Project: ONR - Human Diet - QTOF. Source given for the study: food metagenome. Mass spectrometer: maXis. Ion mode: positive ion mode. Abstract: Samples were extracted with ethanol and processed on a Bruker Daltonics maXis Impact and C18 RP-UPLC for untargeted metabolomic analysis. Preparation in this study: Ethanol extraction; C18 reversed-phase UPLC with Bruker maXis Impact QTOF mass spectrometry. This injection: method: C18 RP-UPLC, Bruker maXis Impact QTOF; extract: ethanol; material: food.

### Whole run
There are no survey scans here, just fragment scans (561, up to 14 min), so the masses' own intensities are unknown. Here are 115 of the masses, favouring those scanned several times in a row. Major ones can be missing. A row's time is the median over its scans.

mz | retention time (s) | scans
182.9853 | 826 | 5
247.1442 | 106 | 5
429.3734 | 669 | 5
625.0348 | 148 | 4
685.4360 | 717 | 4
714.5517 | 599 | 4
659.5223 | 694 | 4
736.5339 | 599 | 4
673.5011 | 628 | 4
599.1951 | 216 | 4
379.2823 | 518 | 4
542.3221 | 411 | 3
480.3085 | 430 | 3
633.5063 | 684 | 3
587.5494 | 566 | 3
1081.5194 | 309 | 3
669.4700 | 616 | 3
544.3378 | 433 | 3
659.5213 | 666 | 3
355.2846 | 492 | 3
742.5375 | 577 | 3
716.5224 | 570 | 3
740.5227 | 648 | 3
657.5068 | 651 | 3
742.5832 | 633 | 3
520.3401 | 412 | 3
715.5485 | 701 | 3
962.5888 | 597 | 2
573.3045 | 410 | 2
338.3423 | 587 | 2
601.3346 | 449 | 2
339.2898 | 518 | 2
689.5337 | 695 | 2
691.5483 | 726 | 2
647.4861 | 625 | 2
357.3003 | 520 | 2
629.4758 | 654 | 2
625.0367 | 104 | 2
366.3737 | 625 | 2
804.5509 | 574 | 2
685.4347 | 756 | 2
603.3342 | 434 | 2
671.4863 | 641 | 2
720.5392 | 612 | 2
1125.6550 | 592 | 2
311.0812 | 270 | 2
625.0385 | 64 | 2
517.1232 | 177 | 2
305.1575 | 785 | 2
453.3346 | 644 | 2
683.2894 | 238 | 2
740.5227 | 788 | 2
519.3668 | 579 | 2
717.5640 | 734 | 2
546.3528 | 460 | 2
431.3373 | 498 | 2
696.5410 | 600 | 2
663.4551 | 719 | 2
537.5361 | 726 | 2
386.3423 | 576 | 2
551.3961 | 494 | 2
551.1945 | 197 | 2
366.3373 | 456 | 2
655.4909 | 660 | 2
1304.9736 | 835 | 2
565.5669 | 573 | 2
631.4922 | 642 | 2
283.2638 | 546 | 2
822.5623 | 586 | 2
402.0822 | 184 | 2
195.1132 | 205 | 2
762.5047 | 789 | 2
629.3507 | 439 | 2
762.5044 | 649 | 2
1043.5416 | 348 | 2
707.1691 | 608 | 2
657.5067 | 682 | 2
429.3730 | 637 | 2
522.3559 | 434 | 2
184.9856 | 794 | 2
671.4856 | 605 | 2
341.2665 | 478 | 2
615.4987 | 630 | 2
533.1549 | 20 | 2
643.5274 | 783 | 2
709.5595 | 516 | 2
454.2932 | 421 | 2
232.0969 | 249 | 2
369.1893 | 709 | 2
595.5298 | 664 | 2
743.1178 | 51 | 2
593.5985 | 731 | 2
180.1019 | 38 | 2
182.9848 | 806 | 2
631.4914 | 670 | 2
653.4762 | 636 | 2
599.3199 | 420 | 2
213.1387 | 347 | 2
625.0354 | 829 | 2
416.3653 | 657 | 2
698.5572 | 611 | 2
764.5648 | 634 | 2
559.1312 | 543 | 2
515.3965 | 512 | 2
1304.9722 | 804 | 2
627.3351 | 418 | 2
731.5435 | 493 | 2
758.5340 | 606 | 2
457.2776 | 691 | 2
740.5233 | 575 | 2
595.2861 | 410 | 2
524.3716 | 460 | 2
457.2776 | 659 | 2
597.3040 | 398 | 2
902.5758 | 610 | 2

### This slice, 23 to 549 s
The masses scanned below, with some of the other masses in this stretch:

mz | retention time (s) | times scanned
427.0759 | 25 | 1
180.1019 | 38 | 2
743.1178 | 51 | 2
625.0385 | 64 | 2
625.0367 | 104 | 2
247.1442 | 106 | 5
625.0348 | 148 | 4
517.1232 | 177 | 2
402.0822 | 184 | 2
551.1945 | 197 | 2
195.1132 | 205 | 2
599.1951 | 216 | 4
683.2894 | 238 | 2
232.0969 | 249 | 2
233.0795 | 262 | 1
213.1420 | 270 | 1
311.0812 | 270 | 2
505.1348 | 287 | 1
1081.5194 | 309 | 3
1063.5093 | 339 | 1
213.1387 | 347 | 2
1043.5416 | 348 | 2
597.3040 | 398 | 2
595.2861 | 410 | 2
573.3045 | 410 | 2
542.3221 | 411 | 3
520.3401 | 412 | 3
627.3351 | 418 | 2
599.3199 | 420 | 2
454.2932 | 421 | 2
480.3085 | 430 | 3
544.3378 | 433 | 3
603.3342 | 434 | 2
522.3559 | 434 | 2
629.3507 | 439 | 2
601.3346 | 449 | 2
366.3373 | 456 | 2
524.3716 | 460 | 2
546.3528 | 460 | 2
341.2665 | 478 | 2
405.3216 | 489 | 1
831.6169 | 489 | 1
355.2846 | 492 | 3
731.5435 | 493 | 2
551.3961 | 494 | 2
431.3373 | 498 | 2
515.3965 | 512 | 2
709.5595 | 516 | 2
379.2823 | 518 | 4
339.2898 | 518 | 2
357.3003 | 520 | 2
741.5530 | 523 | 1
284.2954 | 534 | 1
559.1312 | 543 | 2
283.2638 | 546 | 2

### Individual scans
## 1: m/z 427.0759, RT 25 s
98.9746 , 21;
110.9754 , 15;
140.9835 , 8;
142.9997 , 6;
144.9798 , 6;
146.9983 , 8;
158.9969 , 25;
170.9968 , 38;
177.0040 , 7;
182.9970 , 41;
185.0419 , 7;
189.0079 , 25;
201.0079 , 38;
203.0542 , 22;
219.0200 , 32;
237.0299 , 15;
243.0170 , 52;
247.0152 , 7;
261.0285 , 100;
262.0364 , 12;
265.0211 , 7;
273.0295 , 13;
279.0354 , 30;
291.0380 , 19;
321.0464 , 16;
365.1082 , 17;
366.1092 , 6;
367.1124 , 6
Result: Likely metal adduct ion.

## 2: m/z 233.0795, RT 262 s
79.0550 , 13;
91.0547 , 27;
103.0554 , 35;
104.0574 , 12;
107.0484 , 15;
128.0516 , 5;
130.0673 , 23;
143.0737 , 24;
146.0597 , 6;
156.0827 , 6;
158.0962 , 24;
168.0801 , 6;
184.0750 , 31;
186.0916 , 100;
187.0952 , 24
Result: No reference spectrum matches. No confident formula. Low-mass fragments fit 91.0547 C7H7+.

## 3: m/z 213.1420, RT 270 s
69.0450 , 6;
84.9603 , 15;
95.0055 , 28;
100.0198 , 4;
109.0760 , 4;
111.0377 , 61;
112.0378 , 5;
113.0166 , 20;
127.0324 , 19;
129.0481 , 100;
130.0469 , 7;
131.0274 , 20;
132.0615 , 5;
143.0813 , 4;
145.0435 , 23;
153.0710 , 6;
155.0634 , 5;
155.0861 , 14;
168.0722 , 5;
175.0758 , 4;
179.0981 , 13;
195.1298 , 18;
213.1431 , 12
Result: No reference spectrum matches. No confident formula. Low-mass fragments fit 69.0450 C3H5N2+.

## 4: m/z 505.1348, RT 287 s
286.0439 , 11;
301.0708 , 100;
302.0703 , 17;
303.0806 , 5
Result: Ion C24H25O12+, likely [M+H]+ of C24H24O12; structure open.
Fragment ions: 301.0708 C16H13O6+

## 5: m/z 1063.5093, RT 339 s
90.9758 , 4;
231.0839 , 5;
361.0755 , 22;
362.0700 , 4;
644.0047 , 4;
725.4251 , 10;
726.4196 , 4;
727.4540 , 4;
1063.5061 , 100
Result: Best ion formula, uncertain: C52H80NaO21+.
Fragment ions: 1063.5061 precursor; 727.4540 C44H64NaO7+; 361.0755 C12H18NaO11+; 231.0839 C8H16NaO6+

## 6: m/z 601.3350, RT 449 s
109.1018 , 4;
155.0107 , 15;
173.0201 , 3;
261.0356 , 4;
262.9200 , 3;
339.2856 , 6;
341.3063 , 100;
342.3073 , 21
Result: Likely the lipid LPI 18:0 (C27H53O12P, [M+H]+).
Fragment ions: 341.3063 C21H41O3+; 155.0107 C3H8O5P+

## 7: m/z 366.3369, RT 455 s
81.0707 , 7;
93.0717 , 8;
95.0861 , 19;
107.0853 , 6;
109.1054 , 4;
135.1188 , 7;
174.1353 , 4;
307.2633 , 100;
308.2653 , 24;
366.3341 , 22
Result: Ion C23H44NO2+, likely [M]+ of C23H44NO2; structure open.
Fragment ions: 366.3341 precursor; 307.2633 C20H35O2+ (loss of C3H9N); 107.0853 C8H11+; 95.0861 C7H11+; 81.0707 C6H9+

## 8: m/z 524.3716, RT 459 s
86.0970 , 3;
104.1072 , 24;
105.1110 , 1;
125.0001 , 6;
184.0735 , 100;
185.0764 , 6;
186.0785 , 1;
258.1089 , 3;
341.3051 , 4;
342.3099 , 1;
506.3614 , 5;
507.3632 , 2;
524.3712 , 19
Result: LPC 18:0, C26H54NO7P, [M+H]+; lysophosphatidylcholine by its class-specific fragments.
Fragment ions: 524.3712 precursor; 506.3614 C26H53NO6P+ (loss of H2O); 341.3051 C21H41O3+; 184.0735 C5H15NO4P+; 125.0001 C2H6O4P+; 104.1072 C5H14NO+

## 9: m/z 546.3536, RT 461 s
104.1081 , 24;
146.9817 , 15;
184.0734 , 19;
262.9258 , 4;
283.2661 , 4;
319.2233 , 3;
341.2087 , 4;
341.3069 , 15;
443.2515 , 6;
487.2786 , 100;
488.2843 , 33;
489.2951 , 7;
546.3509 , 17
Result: Comes out with scan 8, and the two masses fit one molecule, C26H54NO7P, as [M+H]+ there and [M+Na]+ here. Tentatively the lipid LPC 18:0 (C26H54NO7P, [M+Na]+).

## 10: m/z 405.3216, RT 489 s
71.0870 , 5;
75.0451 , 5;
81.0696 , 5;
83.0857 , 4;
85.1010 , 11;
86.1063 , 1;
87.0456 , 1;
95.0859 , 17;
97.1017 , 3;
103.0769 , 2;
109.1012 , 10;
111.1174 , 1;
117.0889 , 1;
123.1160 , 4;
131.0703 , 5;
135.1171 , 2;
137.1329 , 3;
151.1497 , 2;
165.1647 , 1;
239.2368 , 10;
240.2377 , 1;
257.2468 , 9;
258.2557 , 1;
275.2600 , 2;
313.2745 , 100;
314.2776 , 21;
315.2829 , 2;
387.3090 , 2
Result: Tentatively [3-(2,3-dihydroxypropoxy)-2-hydroxypropyl] hexadecanoate, CCCCCCCCCCCCCCCC(=O)OCC(O)COCC(O)CO or a related isomer (C22H44O6, [M+H]+).
Fragment ions: 313.2745 C19H37O3+ (loss of C3H8O3); 239.2368 C16H31O+; 131.0703 C6H11O3+; 109.1012 C8H13+; 95.0859 C7H11+; 85.1010 C6H13+; 81.0696 C6H9+; 75.0451 C3H7O2+
Structure candidates for C22H44O6 [M+H]+, most likely first: 0.29 [3-(2,3-dihydroxypropoxy)-2-hydroxypropyl] hexadecanoate, CCCCCCCCCCCCCCCC(=O)OCC(O)COCC(O)CO; 0.03 CCCCCCCCCCCCCCCC(=O)OC(CO)COCC(O)CO (in silico); 0.68 other

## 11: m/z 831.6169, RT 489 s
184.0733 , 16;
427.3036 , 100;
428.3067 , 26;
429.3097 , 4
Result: Comes out with scan 10, and the two masses fit one molecule, C22H44O6, as [M+H]+ there and [2M+Na]+ here. Tentatively [3-(2,3-dihydroxypropoxy)-2-hydroxypropyl] hexadecanoate, CCCCCCCCCCCCCCCC(=O)OCC(O)COCC(O)CO or a related isomer (C22H44O6, [2M+Na]+). Another ion of the same compound would help confirm this.
Fragment ions: 427.3036 C22H44NaO6+

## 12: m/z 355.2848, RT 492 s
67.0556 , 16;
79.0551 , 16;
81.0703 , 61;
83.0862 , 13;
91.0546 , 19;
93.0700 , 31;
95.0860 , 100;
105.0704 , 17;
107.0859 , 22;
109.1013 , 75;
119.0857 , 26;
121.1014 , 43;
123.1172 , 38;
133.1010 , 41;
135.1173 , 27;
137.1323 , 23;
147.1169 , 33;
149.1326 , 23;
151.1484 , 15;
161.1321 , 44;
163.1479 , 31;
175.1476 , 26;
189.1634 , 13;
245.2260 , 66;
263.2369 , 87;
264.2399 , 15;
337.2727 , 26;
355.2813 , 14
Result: Ion C21H39O4+, likely [M+H]+ of C21H38O4; structure open.
Fragment ions: 355.2813 precursor; 263.2369 C18H31O+ (loss of C3H8O3); 245.2260 C18H29+; 189.1634 C14H21+; 175.1476 C13H19+; 163.1479 C12H19+; 161.1321 C12H17+; 151.1484 C11H19+; 149.1326 C11H17+; 147.1169 C11H15+; 137.1323 C10H17+; 135.1173 C10H15+; 133.1010 C10H13+; 123.1172 C9H15+; 121.1014 C9H13+; 119.0857 C9H11+; 109.1013 C8H13+; 107.0859 C8H11+; 105.0704 C8H9+; 95.0860 C7H11+; 93.0700 C7H9+; 91.0546 C7H7+; 83.0862 C6H11+; 81.0703 C6H9+; 79.0551 C6H7+

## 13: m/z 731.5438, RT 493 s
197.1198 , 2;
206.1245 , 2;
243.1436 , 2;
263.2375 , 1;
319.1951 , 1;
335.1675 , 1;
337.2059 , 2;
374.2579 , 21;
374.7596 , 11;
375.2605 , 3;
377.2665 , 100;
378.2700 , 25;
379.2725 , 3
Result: Elutes with scan 12, and together they fit one molecule, C21H38O4, as [M+H]+ there and [2M+Na]+ here. That would make the ion C42H76NaO8+.
Fragment ions: 377.2665 C21H38NaO4+

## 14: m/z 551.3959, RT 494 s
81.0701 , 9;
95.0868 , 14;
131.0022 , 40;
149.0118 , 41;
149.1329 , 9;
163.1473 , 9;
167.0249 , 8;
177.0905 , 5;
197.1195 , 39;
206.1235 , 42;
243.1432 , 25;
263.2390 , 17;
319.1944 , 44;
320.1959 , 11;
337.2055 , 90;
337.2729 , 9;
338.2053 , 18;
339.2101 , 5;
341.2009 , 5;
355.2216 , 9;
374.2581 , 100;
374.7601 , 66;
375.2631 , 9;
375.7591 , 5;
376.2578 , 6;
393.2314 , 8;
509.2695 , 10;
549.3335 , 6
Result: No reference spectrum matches. No confident formula. Low-mass fragments fit 149.1329 C11H17+, 81.0701 C6H9+.

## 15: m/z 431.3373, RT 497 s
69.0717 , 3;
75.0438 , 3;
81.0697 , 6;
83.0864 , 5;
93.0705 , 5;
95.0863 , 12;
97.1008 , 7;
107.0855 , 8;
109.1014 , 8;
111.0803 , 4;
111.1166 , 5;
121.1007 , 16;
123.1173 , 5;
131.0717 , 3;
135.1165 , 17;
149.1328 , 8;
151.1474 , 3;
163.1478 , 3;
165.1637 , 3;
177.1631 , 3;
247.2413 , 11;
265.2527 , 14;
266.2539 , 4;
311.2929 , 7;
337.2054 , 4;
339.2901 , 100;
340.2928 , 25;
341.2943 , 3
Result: Ion C24H47O6+, likely [M+H]+ of C24H46O6; structure open. Class: Glycerolipids.
Fragment ions: 339.2901 C21H39O3+ (loss of C3H8O3); 265.2527 C18H33O+; 149.1328 C11H17+; 135.1165 C10H15+; 123.1173 C9H15+; 121.1007 C9H13+; 111.1166 C8H15+; 111.0803 C7H11O+; 109.1014 C8H13+; 107.0855 C8H11+; 97.1008 C7H13+; 95.0863 C7H11+; 93.0705 C7H9+; 83.0864 C6H11+; 81.0697 C6H9+
Structure candidates for C24H46O6 [M+H]+, most likely first: 0.18 Diglyceryl monooleate, CCCCCCCCC=CCCCCCCCC(=O)OCC(O)COCC(O)CO; 0.15 [2-(2,3-dihydroxypropoxy)-3-hydroxypropyl] octadec-9-enoate, CCCCCCCCC=CCCCCCCCC(=O)OCC(CO)OCC(O)CO; 0.10 CCCCCCCCC=CCCCCCCCC(=O)OC(CO)COCC(O)CO; 0.57 other

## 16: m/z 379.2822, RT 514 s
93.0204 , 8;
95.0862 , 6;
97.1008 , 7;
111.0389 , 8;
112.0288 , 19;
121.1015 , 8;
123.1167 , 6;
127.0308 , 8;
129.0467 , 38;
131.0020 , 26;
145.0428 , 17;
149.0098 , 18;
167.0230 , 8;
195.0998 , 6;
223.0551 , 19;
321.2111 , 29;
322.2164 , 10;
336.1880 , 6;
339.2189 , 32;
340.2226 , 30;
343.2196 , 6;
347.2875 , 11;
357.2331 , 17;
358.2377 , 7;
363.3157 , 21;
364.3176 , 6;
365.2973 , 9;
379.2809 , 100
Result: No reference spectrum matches. No confident formula. Low-mass fragments fit 123.1167 C9H15+, 121.1015 C9H13+, 97.1008 C7H13+, 95.0862 C7H11+.

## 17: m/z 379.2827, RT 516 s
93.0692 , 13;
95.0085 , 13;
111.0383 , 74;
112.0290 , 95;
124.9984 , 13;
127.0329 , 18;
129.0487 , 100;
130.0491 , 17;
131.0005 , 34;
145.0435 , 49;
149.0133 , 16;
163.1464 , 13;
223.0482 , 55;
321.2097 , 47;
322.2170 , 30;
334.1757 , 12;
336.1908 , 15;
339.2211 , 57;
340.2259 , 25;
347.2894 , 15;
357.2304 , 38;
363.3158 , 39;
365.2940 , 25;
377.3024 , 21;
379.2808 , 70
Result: Ion formula C21H40NaO4+; adduct and structure open. Another ion of the same compound would help confirm this. Much of the strong signal is not assigned to this ion.

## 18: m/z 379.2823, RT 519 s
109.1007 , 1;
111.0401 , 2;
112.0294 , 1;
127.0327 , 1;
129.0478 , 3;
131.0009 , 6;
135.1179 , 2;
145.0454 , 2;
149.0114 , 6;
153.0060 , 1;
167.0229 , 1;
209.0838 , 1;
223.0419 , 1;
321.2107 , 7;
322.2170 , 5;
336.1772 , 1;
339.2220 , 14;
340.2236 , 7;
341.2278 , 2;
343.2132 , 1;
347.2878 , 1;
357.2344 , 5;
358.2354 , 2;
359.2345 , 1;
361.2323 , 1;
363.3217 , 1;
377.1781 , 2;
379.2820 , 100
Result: Ion formula C21H40NaO4+; adduct and structure open. Another ion of the same compound would help confirm this.

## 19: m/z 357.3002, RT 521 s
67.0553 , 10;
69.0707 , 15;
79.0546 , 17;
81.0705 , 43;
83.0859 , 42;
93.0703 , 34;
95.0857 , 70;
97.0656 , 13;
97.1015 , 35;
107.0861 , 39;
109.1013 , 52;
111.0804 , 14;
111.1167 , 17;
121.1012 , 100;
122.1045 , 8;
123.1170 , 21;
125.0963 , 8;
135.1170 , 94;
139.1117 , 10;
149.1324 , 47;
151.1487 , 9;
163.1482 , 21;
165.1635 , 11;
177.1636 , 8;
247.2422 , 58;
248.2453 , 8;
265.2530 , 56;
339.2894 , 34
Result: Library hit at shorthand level: MG 18:1 | C21H40O4 | [M+H]+. Double-bond position and branching are not determined.
Fragment ions: 339.2894 C21H39O3+ (loss of H2O); 265.2530 C18H33O+ (loss of C3H8O3); 247.2422 C18H31+; 165.1635 C12H21+; 163.1482 C12H19+; 151.1487 C11H19+; 149.1324 C11H17+; 139.1117 C9H15O+; 135.1170 C10H15+; 125.0963 C8H13O+; 123.1170 C9H15+; 121.1012 C9H13+; 111.1167 C8H15+; 111.0804 C7H11O+; 109.1013 C8H13+; 107.0861 C8H11+; 97.1015 C7H13+; 97.0656 C6H9O+; 95.0857 C7H11+; 93.0703 C7H9+; 83.0859 C6H11+; 81.0705 C6H9+; 79.0546 C6H7+

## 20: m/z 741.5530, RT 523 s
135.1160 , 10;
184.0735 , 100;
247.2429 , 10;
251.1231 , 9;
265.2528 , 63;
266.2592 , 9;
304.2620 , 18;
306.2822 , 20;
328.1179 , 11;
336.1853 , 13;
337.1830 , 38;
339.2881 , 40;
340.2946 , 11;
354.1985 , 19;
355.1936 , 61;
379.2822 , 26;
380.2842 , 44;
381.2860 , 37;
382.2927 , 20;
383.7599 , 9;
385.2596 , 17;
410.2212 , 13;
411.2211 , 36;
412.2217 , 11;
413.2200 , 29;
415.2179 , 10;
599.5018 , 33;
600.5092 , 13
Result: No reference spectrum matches. No confident formula.

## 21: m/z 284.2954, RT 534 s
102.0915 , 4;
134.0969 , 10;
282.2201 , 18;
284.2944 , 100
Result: Ion C18H38NO+, likely [M+H]+ of C18H37NO; structure open.

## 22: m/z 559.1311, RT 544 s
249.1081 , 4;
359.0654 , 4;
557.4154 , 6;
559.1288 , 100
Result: Likely siloxane background ion. This scan alone may not settle the call.

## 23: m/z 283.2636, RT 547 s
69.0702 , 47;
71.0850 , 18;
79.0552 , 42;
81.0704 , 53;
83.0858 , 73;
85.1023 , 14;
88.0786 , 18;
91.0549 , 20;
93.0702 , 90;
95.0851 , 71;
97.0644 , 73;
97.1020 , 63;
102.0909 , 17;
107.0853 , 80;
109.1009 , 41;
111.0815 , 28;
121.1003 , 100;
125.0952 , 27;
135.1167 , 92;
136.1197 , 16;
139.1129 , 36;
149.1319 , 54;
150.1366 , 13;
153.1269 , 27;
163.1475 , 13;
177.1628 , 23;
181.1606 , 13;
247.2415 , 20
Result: Ion C18H35O2+, likely [M+H]+ of C18H34O2; structure open.
Fragment ions: 247.2415 C18H31+ (loss of 2 H2O); 153.1269 C10H17O+; 149.1319 C11H17+; 139.1129 C9H15O+; 135.1167 C10H15+; 111.0815 C7H11O+; 109.1009 C8H13+; 107.0853 C8H11+; 97.1020 C7H13+; 97.0644 C6H9O+; 95.0851 C7H11+; 93.0702 C7H9+; 91.0549 C7H7+; 85.1023 C6H13+; 83.0858 C6H11+; 81.0704 C6H9+; 79.0552 C6H7+; 71.0850 C5H11+; 69.0702 C5H9+

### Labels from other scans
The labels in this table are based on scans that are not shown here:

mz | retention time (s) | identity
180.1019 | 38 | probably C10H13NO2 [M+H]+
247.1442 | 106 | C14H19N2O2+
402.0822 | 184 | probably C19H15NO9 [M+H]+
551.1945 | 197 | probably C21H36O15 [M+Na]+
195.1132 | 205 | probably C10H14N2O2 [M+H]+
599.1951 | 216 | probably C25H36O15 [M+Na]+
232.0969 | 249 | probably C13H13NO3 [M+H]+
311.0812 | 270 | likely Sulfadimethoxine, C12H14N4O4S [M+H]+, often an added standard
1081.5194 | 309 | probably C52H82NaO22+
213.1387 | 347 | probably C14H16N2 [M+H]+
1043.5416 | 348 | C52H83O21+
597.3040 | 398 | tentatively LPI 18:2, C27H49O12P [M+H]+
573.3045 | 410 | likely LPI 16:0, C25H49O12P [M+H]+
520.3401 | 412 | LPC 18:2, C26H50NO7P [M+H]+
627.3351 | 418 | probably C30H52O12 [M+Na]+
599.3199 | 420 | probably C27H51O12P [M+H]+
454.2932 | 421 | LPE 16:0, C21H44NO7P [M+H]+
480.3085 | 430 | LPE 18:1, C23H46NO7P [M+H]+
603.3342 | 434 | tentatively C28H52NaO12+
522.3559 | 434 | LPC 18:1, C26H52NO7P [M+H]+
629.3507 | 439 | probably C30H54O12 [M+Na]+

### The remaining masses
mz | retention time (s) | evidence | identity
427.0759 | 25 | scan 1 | probably a metal adduct ion
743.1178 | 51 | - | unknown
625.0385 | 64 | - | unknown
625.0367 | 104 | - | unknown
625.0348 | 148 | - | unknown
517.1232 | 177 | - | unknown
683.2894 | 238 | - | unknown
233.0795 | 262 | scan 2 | unknown
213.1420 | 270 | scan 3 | unknown
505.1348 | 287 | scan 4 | probably C24H24O12 [M+H]+
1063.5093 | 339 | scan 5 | tentatively C52H80NaO21+
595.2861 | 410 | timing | probably [M+Na]+ of the molecule that gives 573.3045 (likely LPI 16:0)
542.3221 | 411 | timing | probably [M+Na]+ of the molecule that gives 520.3401 (LPC 18:2)
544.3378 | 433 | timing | probably [M+Na]+ of the molecule that gives 522.3559 (LPC 18:1)
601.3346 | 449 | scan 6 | likely LPI 18:0, C27H53O12P [M+H]+
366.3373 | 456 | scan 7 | probably C23H44NO2 [M]+
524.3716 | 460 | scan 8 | LPC 18:0, C26H54NO7P [M+H]+
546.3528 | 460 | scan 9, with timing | probably [M+Na]+ of the molecule that gives 524.3716 (LPC 18:0)
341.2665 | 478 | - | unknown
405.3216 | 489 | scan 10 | tentatively [3-(2,3-dihydroxypropoxy)-2-hydroxypropyl] hexadecanoate or an isomer, C22H44O6 [M+H]+, usually a lab contaminant
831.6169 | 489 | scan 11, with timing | probably [2M+Na]+ of the molecule that gives 405.3216 (C22H44O6), usually a lab contaminant
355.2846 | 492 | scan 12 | probably C21H38O4 [M+H]+
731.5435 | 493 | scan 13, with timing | probably [2M+Na]+ of the molecule that gives 355.2846 (C21H38O4)
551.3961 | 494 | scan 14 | unknown
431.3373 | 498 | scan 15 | probably C24H46O6 [M+H]+
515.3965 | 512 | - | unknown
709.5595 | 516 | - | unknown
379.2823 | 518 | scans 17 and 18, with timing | probably [M+Na]+ of the molecule that gives 357.3003 (putatively MG 18:1)
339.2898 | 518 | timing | probably [M+H-H2O]+ of the molecule that gives 357.3003 (putatively MG 18:1)
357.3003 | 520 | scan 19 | putatively MG 18:1, C21H40O4 [M+H]+
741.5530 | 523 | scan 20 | unknown
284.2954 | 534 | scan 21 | probably C18H37NO [M+H]+
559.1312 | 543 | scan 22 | probably a siloxane background ion
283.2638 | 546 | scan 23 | probably C18H34O2 [M+H]+

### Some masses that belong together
- At 410 s, 2 masses probably come from one molecule, likely LPI 16:0 (C25H49O12P): 573.3045 [M+H]+ and 595.2861 [M+Na]+.
- At 412 s, 2 masses probably come from one molecule, LPC 18:2 (C26H50NO7P): 520.3401 [M+H]+ and 542.3221 [M+Na]+.
- At 434 s, 2 masses probably come from one molecule, LPC 18:1 (C26H52NO7P): 522.3559 [M+H]+ and 544.3378 [M+Na]+.
- At 460 s, 2 masses probably come from one molecule, LPC 18:0 (C26H54NO7P): 524.3716 [M+H]+ and 546.3528 [M+Na]+.
- At 489 s, 2 masses probably come from one molecule, tentatively [3-(2,3-dihydroxypropoxy)-2-hydroxypropyl] hexadecanoate or an isomer (C22H44O6), usually a lab contaminant: 405.3216 [M+H]+ and 831.6169 [2M+Na]+.
- At 492 s, 2 masses probably come from one molecule, C21H38O4: 355.2846 [M+H]+ and 731.5435 [2M+Na]+.
- At 520 s, 3 masses probably come from one molecule, putatively MG 18:1 (C21H40O4): 357.3003 [M+H]+, 379.2823 [M+Na]+ and 339.2898 [M+H-H2O]+.